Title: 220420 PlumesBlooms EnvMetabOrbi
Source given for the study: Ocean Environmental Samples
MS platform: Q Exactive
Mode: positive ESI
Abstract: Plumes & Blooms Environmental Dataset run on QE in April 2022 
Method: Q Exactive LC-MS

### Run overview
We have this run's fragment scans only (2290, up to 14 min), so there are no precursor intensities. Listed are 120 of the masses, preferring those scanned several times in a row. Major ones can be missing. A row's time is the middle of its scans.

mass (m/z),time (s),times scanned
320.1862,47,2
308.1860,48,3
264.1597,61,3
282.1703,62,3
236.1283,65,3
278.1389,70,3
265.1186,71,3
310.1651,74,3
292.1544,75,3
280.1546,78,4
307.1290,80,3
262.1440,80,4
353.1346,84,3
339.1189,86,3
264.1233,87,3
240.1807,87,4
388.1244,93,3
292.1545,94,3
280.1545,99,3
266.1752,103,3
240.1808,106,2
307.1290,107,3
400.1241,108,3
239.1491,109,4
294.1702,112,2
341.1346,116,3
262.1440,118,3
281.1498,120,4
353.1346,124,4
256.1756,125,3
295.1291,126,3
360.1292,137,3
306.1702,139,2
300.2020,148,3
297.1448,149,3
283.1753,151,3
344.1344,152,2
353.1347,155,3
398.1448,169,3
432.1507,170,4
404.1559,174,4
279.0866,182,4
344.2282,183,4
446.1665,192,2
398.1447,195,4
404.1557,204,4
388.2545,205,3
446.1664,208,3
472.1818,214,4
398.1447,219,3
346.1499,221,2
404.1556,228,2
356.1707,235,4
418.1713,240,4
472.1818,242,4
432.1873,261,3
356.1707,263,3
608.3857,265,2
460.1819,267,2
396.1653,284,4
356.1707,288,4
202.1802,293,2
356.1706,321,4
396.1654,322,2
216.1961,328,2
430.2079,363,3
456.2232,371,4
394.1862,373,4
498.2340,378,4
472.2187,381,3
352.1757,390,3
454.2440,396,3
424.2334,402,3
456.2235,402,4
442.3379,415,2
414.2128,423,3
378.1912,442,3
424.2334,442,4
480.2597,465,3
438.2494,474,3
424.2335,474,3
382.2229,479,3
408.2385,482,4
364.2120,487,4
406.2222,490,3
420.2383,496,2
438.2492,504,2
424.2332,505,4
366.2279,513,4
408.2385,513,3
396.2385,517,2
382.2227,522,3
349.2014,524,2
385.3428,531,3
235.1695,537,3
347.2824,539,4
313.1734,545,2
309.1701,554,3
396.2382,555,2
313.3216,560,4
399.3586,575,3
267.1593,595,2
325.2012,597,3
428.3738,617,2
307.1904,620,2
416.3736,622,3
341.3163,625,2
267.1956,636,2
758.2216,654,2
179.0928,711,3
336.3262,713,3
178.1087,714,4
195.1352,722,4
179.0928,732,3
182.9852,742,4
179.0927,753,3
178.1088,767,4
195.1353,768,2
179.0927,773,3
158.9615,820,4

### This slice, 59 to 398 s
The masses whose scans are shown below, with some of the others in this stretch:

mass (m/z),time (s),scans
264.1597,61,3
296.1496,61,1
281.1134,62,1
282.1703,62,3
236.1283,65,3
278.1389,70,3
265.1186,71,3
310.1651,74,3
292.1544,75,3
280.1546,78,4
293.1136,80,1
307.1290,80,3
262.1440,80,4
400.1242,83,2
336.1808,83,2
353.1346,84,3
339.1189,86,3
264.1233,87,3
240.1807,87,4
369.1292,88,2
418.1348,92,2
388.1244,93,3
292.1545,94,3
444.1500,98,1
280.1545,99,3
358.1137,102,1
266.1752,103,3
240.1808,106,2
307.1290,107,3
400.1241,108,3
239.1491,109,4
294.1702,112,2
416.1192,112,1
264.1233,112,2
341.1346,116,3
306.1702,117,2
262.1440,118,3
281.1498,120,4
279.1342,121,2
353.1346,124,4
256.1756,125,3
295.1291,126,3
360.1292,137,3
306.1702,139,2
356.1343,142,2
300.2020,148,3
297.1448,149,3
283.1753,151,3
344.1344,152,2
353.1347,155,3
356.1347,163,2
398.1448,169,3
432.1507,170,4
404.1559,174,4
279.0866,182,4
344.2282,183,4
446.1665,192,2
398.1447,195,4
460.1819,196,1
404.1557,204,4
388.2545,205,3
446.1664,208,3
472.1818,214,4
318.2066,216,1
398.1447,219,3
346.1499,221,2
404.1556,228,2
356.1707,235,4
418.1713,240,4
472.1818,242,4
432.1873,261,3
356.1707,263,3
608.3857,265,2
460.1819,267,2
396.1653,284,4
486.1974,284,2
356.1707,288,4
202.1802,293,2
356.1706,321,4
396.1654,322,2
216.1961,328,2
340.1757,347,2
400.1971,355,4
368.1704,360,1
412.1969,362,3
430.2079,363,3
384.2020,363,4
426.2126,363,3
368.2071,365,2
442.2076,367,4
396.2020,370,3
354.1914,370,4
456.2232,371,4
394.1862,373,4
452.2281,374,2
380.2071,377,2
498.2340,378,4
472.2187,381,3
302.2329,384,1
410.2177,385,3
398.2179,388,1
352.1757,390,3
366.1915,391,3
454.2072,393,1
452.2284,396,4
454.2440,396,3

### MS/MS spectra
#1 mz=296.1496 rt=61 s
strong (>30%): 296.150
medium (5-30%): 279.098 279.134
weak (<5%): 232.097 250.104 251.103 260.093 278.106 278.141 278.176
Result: Composition C15H22NO5+; not identified further. Another ion of the same compound would help confirm this.

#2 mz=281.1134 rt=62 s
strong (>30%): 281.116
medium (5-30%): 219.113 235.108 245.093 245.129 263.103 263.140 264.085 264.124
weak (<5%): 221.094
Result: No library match. No confident formula. Neutral losses: H2O to 263.103, 2 H2O to 245.093, CH2O2 to 235.108.

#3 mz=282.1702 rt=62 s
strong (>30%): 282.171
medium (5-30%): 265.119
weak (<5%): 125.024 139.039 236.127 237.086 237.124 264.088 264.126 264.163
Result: Best ion formula, uncertain: C15H24NO4+.

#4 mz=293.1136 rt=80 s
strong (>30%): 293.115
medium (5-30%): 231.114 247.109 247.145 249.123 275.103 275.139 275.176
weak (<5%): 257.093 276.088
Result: Composition C14H17N2O5+; not identified further.

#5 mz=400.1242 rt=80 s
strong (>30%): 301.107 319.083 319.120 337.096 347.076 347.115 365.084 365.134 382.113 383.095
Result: Best ion formula, uncertain: C17H22NO10+.

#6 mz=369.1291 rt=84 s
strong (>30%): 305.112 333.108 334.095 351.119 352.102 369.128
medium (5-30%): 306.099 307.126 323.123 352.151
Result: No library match. No confident formula. Neutral losses: NH3 to 352.102, H2O to 351.119, 2 H2O to 333.108, CH2O2 + H2O to 305.112.

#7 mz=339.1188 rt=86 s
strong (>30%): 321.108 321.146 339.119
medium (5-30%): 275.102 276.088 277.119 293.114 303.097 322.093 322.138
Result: Peaks explained: 322.093 C15H16NO7+, 321.108 C15H17N2O6+, 303.097 C15H15N2O5+, 293.114 C14H17N2O5+, 277.119 C14H17N2O4+, 275.102 C14H15N2O4+. Likely formula C15H18N2O7 ([M+H]+, ion C15H19N2O7+).

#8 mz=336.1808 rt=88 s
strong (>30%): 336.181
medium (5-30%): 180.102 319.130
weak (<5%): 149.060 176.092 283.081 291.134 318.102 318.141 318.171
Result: Best ion formula, uncertain: C18H26NO5+. A better scan would help confirm this.

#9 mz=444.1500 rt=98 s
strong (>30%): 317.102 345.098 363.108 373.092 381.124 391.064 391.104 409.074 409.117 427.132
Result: Fragment formulas: 391.104 C19H19O9+, 345.098 C18H17O7+. Likely formula C19H22O11 ([M+NH4]+, ion C19H26NO11+).

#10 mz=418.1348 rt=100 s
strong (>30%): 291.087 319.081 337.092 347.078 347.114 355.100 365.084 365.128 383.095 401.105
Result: Best ion formula, uncertain: C17H24NO11+.

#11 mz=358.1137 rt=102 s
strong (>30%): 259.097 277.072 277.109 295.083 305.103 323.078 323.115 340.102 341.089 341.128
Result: Best ion formula, uncertain: C15H20NO9+.

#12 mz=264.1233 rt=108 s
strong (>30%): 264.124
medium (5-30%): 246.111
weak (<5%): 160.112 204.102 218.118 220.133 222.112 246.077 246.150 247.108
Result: Fragments: 220.133 C13H18NO2+, 218.118 C13H16NO2+. Composition C14H18NO4+; not identified further.

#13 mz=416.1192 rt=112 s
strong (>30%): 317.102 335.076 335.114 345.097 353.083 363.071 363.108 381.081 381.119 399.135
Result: Likely formula C17H18O11 ([M+NH4]+, ion C17H22NO11+).

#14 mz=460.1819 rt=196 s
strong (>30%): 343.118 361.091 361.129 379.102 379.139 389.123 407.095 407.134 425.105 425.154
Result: Fragment formulas: 407.134 C20H23O9+, 389.123 C20H21O8+, 379.139 C19H23O8+, 379.102 C18H19O9+, 361.129 C19H21O7+, 361.091 C18H17O8+. Composition C20H30NO11+; not identified further.

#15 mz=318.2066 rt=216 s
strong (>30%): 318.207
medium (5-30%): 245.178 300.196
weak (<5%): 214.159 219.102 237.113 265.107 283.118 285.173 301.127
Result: Peaks explained: 300.196 C19H26NO2+, 214.159 C15H20N+. Composition C19H28NO3+; not identified further.

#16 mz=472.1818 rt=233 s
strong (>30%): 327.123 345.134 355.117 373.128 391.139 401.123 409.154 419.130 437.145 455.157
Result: Likely formula C21H26O11 ([M+NH4]+, ion C21H30NO11+).

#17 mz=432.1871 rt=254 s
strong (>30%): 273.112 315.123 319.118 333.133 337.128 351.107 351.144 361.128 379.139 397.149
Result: Likely formula C19H26O10 ([M+NH4]+, ion C19H30NO10+).

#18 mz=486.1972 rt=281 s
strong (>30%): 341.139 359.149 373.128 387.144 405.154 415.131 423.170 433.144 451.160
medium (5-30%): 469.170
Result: Likely formula C22H28O11 ([M+NH4]+, ion C22H32NO11+).

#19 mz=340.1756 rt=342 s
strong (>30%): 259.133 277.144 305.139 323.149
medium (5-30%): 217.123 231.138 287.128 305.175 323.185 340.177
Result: Assigned product ions: 323.149 C17H23O6+, 305.139 C17H21O5+, 277.144 C16H21O4+, 259.133 C16H19O3+. Composition C17H26NO6+; not identified further.

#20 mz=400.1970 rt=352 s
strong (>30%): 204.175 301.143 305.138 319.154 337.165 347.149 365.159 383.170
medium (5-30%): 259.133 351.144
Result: Composition C19H30NO8+; not identified further.

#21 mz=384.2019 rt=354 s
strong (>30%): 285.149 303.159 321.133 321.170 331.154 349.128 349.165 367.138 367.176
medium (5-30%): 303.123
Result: Assigned product ions: 367.176 C19H27O7+, 349.165 C19H25O6+, 331.154 C19H23O5+, 321.170 C18H25O5+, 303.159 C18H23O4+, 285.149 C18H21O3+. Likely formula C19H26O7 ([M+NH4]+, ion C19H30NO7+).

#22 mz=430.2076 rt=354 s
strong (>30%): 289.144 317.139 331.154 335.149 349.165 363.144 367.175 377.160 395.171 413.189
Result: Fragment formulas: 395.171 C20H27O8+, 377.160 C20H25O7+, 349.165 C19H25O6+. Likely formula C20H28O9 ([M+NH4]+, ion C20H32NO9+).

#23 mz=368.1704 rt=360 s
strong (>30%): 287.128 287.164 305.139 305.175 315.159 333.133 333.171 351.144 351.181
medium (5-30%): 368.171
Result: Peaks explained: 351.144 C18H23O7+, 333.133 C18H21O6+, 305.139 C17H21O5+, 287.128 C17H19O4+. Likely formula C18H22O7 ([M+NH4]+, ion C18H26NO7+).

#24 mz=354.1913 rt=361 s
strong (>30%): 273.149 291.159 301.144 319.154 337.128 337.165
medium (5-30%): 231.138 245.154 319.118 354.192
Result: Assigned ions: 337.165 C18H25O6+, 319.154 C18H23O5+, 291.159 C17H23O4+. Likely formula C18H24O6 ([M+NH4]+, ion C18H28NO6+).

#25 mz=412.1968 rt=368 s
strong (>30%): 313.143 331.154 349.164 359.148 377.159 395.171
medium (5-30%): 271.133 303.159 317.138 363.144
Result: Fragments: 395.171 C20H27O8+, 377.159 C20H25O7+, 331.154 C19H23O5+. Likely formula C20H26O8 ([M+NH4]+, ion C20H30NO8+).

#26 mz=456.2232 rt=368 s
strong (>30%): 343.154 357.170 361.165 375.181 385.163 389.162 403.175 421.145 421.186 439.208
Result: Likely formula C22H30O9 ([M+NH4]+, ion C22H34NO9+).

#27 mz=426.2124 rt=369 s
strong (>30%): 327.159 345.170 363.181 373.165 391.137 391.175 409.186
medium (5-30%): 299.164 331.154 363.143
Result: Fragments: 409.186 C21H29O8+, 391.175 C21H27O7+. Likely formula C21H28O8 ([M+NH4]+, ion C21H32NO8+).

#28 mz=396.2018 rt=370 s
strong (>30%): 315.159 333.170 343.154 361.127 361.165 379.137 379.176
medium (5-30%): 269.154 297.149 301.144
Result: Likely formula C20H26O7 ([M+NH4]+, ion C20H30NO7+).

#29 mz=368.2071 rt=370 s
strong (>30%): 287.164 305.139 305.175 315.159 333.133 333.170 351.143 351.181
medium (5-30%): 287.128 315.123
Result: Peaks explained: 351.181 C19H27O6+, 333.170 C19H25O5+. Likely formula C19H26O6 ([M+NH4]+, ion C19H30NO6+).

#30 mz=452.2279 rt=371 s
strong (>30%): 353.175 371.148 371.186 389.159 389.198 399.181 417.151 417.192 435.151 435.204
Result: Assigned product ions: 417.192 C23H29O7+, 399.181 C23H27O6+, 371.186 C22H27O5+. Likely formula C23H30O8 ([M+NH4]+, ion C23H34NO8+).

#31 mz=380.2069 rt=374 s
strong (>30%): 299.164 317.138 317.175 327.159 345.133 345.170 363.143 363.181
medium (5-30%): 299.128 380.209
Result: Likely formula C20H26O6 ([M+NH4]+, ion C20H30NO6+).

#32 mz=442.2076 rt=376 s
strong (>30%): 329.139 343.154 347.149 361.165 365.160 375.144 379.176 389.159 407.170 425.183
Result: Likely formula C21H28O9 ([M+NH4]+, ion C21H32NO9+).

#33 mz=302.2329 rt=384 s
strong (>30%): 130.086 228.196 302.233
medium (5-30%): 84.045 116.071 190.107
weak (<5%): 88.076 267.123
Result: Assigned ions: 228.196 C13H26NO2+, 190.107 C8H16NO4+, 130.086 C6H12NO2+, 116.071 C5H10NO2+. Composition C16H32NO4+; not identified further.

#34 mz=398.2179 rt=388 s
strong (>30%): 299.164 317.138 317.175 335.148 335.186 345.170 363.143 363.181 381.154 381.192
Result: Likely formula C20H28O7 ([M+NH4]+, ion C20H32NO7+).

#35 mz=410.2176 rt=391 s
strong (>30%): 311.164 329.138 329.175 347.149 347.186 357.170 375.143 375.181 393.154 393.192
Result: Likely formula C21H28O7 ([M+NH4]+, ion C21H32NO7+).

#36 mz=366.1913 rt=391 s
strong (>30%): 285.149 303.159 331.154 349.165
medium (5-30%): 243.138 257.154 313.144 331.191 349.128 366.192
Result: Fragment formulas: 349.165 C19H25O6+, 331.154 C19H23O5+. Likely formula C19H24O6 ([M+NH4]+, ion C19H28NO6+).

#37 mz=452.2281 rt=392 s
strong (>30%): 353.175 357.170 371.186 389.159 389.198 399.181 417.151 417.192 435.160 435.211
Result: Likely formula C23H30O8 ([M+NH4]+, ion C23H34NO8+).

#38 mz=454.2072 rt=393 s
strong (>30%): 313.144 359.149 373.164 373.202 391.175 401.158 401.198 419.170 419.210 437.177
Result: Assigned product ions: 419.170 C22H27O8+, 391.175 C21H27O7+, 373.164 C21H25O6+. Likely formula C22H28O9 ([M+NH4]+, ion C22H32NO9+).

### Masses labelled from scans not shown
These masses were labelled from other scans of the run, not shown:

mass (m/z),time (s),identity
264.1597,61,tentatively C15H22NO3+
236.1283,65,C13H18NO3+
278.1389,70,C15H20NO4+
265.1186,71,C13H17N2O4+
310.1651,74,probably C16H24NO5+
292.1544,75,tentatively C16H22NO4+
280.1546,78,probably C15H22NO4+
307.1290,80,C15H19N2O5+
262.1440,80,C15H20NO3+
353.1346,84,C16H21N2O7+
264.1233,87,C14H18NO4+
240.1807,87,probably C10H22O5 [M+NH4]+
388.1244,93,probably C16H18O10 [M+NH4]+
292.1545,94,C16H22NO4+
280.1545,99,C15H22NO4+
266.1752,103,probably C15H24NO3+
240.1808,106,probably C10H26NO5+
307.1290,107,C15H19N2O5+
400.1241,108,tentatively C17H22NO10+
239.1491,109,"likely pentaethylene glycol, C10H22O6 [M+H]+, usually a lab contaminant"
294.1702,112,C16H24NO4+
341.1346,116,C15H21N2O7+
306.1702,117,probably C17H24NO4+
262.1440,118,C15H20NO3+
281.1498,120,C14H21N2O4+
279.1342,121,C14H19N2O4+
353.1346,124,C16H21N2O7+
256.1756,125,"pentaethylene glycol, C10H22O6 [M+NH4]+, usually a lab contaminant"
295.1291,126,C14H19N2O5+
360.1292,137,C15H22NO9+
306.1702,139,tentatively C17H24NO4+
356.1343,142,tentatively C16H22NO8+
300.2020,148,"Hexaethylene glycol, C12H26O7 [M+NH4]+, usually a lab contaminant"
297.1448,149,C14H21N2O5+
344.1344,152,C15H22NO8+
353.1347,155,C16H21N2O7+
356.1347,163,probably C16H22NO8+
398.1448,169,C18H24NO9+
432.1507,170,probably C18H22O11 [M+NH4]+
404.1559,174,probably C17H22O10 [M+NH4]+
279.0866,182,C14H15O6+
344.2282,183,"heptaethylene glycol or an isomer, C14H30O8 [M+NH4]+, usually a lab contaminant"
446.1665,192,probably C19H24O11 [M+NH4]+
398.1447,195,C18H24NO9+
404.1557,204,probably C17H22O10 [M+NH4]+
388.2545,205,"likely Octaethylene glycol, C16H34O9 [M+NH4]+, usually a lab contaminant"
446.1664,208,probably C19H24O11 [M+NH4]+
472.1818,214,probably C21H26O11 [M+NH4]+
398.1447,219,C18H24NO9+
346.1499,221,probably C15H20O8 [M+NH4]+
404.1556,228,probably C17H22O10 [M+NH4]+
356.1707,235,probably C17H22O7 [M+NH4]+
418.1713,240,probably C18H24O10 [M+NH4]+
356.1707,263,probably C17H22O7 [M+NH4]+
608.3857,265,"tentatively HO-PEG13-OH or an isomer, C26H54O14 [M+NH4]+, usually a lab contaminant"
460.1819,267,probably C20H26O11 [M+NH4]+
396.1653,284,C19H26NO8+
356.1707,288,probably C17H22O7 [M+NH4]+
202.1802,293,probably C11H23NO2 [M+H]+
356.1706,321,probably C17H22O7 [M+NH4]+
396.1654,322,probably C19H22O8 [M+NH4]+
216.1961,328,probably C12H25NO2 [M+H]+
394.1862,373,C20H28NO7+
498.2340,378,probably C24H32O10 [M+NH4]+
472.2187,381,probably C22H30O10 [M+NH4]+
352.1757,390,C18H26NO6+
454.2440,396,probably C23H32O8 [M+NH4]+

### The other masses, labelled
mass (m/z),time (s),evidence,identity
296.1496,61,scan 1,probably C15H22NO5+
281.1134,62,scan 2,unlabelled
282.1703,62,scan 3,tentatively C15H24NO4+
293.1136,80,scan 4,probably C14H17N2O5+
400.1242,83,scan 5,tentatively C17H22NO10+
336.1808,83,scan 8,tentatively C18H26NO5+
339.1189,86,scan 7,probably C15H18N2O7 [M+H]+
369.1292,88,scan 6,unlabelled
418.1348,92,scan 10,tentatively C17H24NO11+
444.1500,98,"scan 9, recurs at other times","probably C19H22O11 [M+NH4]+ (perhaps background, or a peak's tail)"
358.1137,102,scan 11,tentatively C15H20NO9+
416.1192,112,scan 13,probably C17H18O11 [M+NH4]+
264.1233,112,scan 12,C14H18NO4+
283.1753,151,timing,"probably [M+H]+ of the molecule that gives 300.2020 (Hexaethylene glycol), usually a lab contaminant"
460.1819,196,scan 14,C20H30NO11+
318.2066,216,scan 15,C19H28NO3+
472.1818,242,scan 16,probably C21H26O11 [M+NH4]+
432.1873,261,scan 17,probably C19H26O10 [M+NH4]+
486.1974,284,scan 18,probably C22H28O11 [M+NH4]+
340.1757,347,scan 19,C17H26NO6+
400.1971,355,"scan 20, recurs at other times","C19H30NO8+ (perhaps background, or a peak's tail)"
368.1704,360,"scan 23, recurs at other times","probably C18H22O7 [M+NH4]+ (perhaps background, or a peak's tail)"
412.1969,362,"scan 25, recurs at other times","probably C20H26O8 [M+NH4]+ (perhaps background, or a peak's tail)"
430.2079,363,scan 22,probably C20H28O9 [M+NH4]+
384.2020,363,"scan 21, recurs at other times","probably C19H26O7 [M+NH4]+ (perhaps background, or a peak's tail)"
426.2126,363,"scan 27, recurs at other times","probably C21H28O8 [M+NH4]+ (perhaps background, or a peak's tail)"
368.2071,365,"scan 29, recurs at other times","probably C19H26O6 [M+NH4]+ (perhaps background, or a peak's tail)"
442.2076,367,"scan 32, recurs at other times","probably C21H28O9 [M+NH4]+ (perhaps background, or a peak's tail)"
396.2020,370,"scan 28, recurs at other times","probably C20H26O7 [M+NH4]+ (perhaps background, or a peak's tail)"
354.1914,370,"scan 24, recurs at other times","probably C18H24O6 [M+NH4]+ (perhaps background, or a peak's tail)"
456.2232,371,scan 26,probably C22H30O9 [M+NH4]+
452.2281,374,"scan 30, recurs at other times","probably C23H30O8 [M+NH4]+ (perhaps background, or a peak's tail)"
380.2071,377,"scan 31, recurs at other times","probably C20H26O6 [M+NH4]+ (perhaps background, or a peak's tail)"
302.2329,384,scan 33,C16H32NO4+
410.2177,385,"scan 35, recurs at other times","probably C21H28O7 [M+NH4]+ (perhaps background, or a peak's tail)"
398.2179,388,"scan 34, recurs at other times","probably C20H28O7 [M+NH4]+ (perhaps background, or a peak's tail)"
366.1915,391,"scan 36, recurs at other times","probably C19H24O6 [M+NH4]+ (perhaps background, or a peak's tail)"
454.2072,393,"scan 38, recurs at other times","probably C22H28O9 [M+NH4]+ (perhaps background, or a peak's tail)"
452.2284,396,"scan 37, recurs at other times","probably C23H30O8 [M+NH4]+ (perhaps background, or a peak's tail)"

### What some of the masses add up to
- At 148 s, 2 masses probably come from one molecule, Hexaethylene glycol (C12H26O7), usually a lab contaminant: 300.2020 [M+NH4]+ and 283.1753 [M+H]+.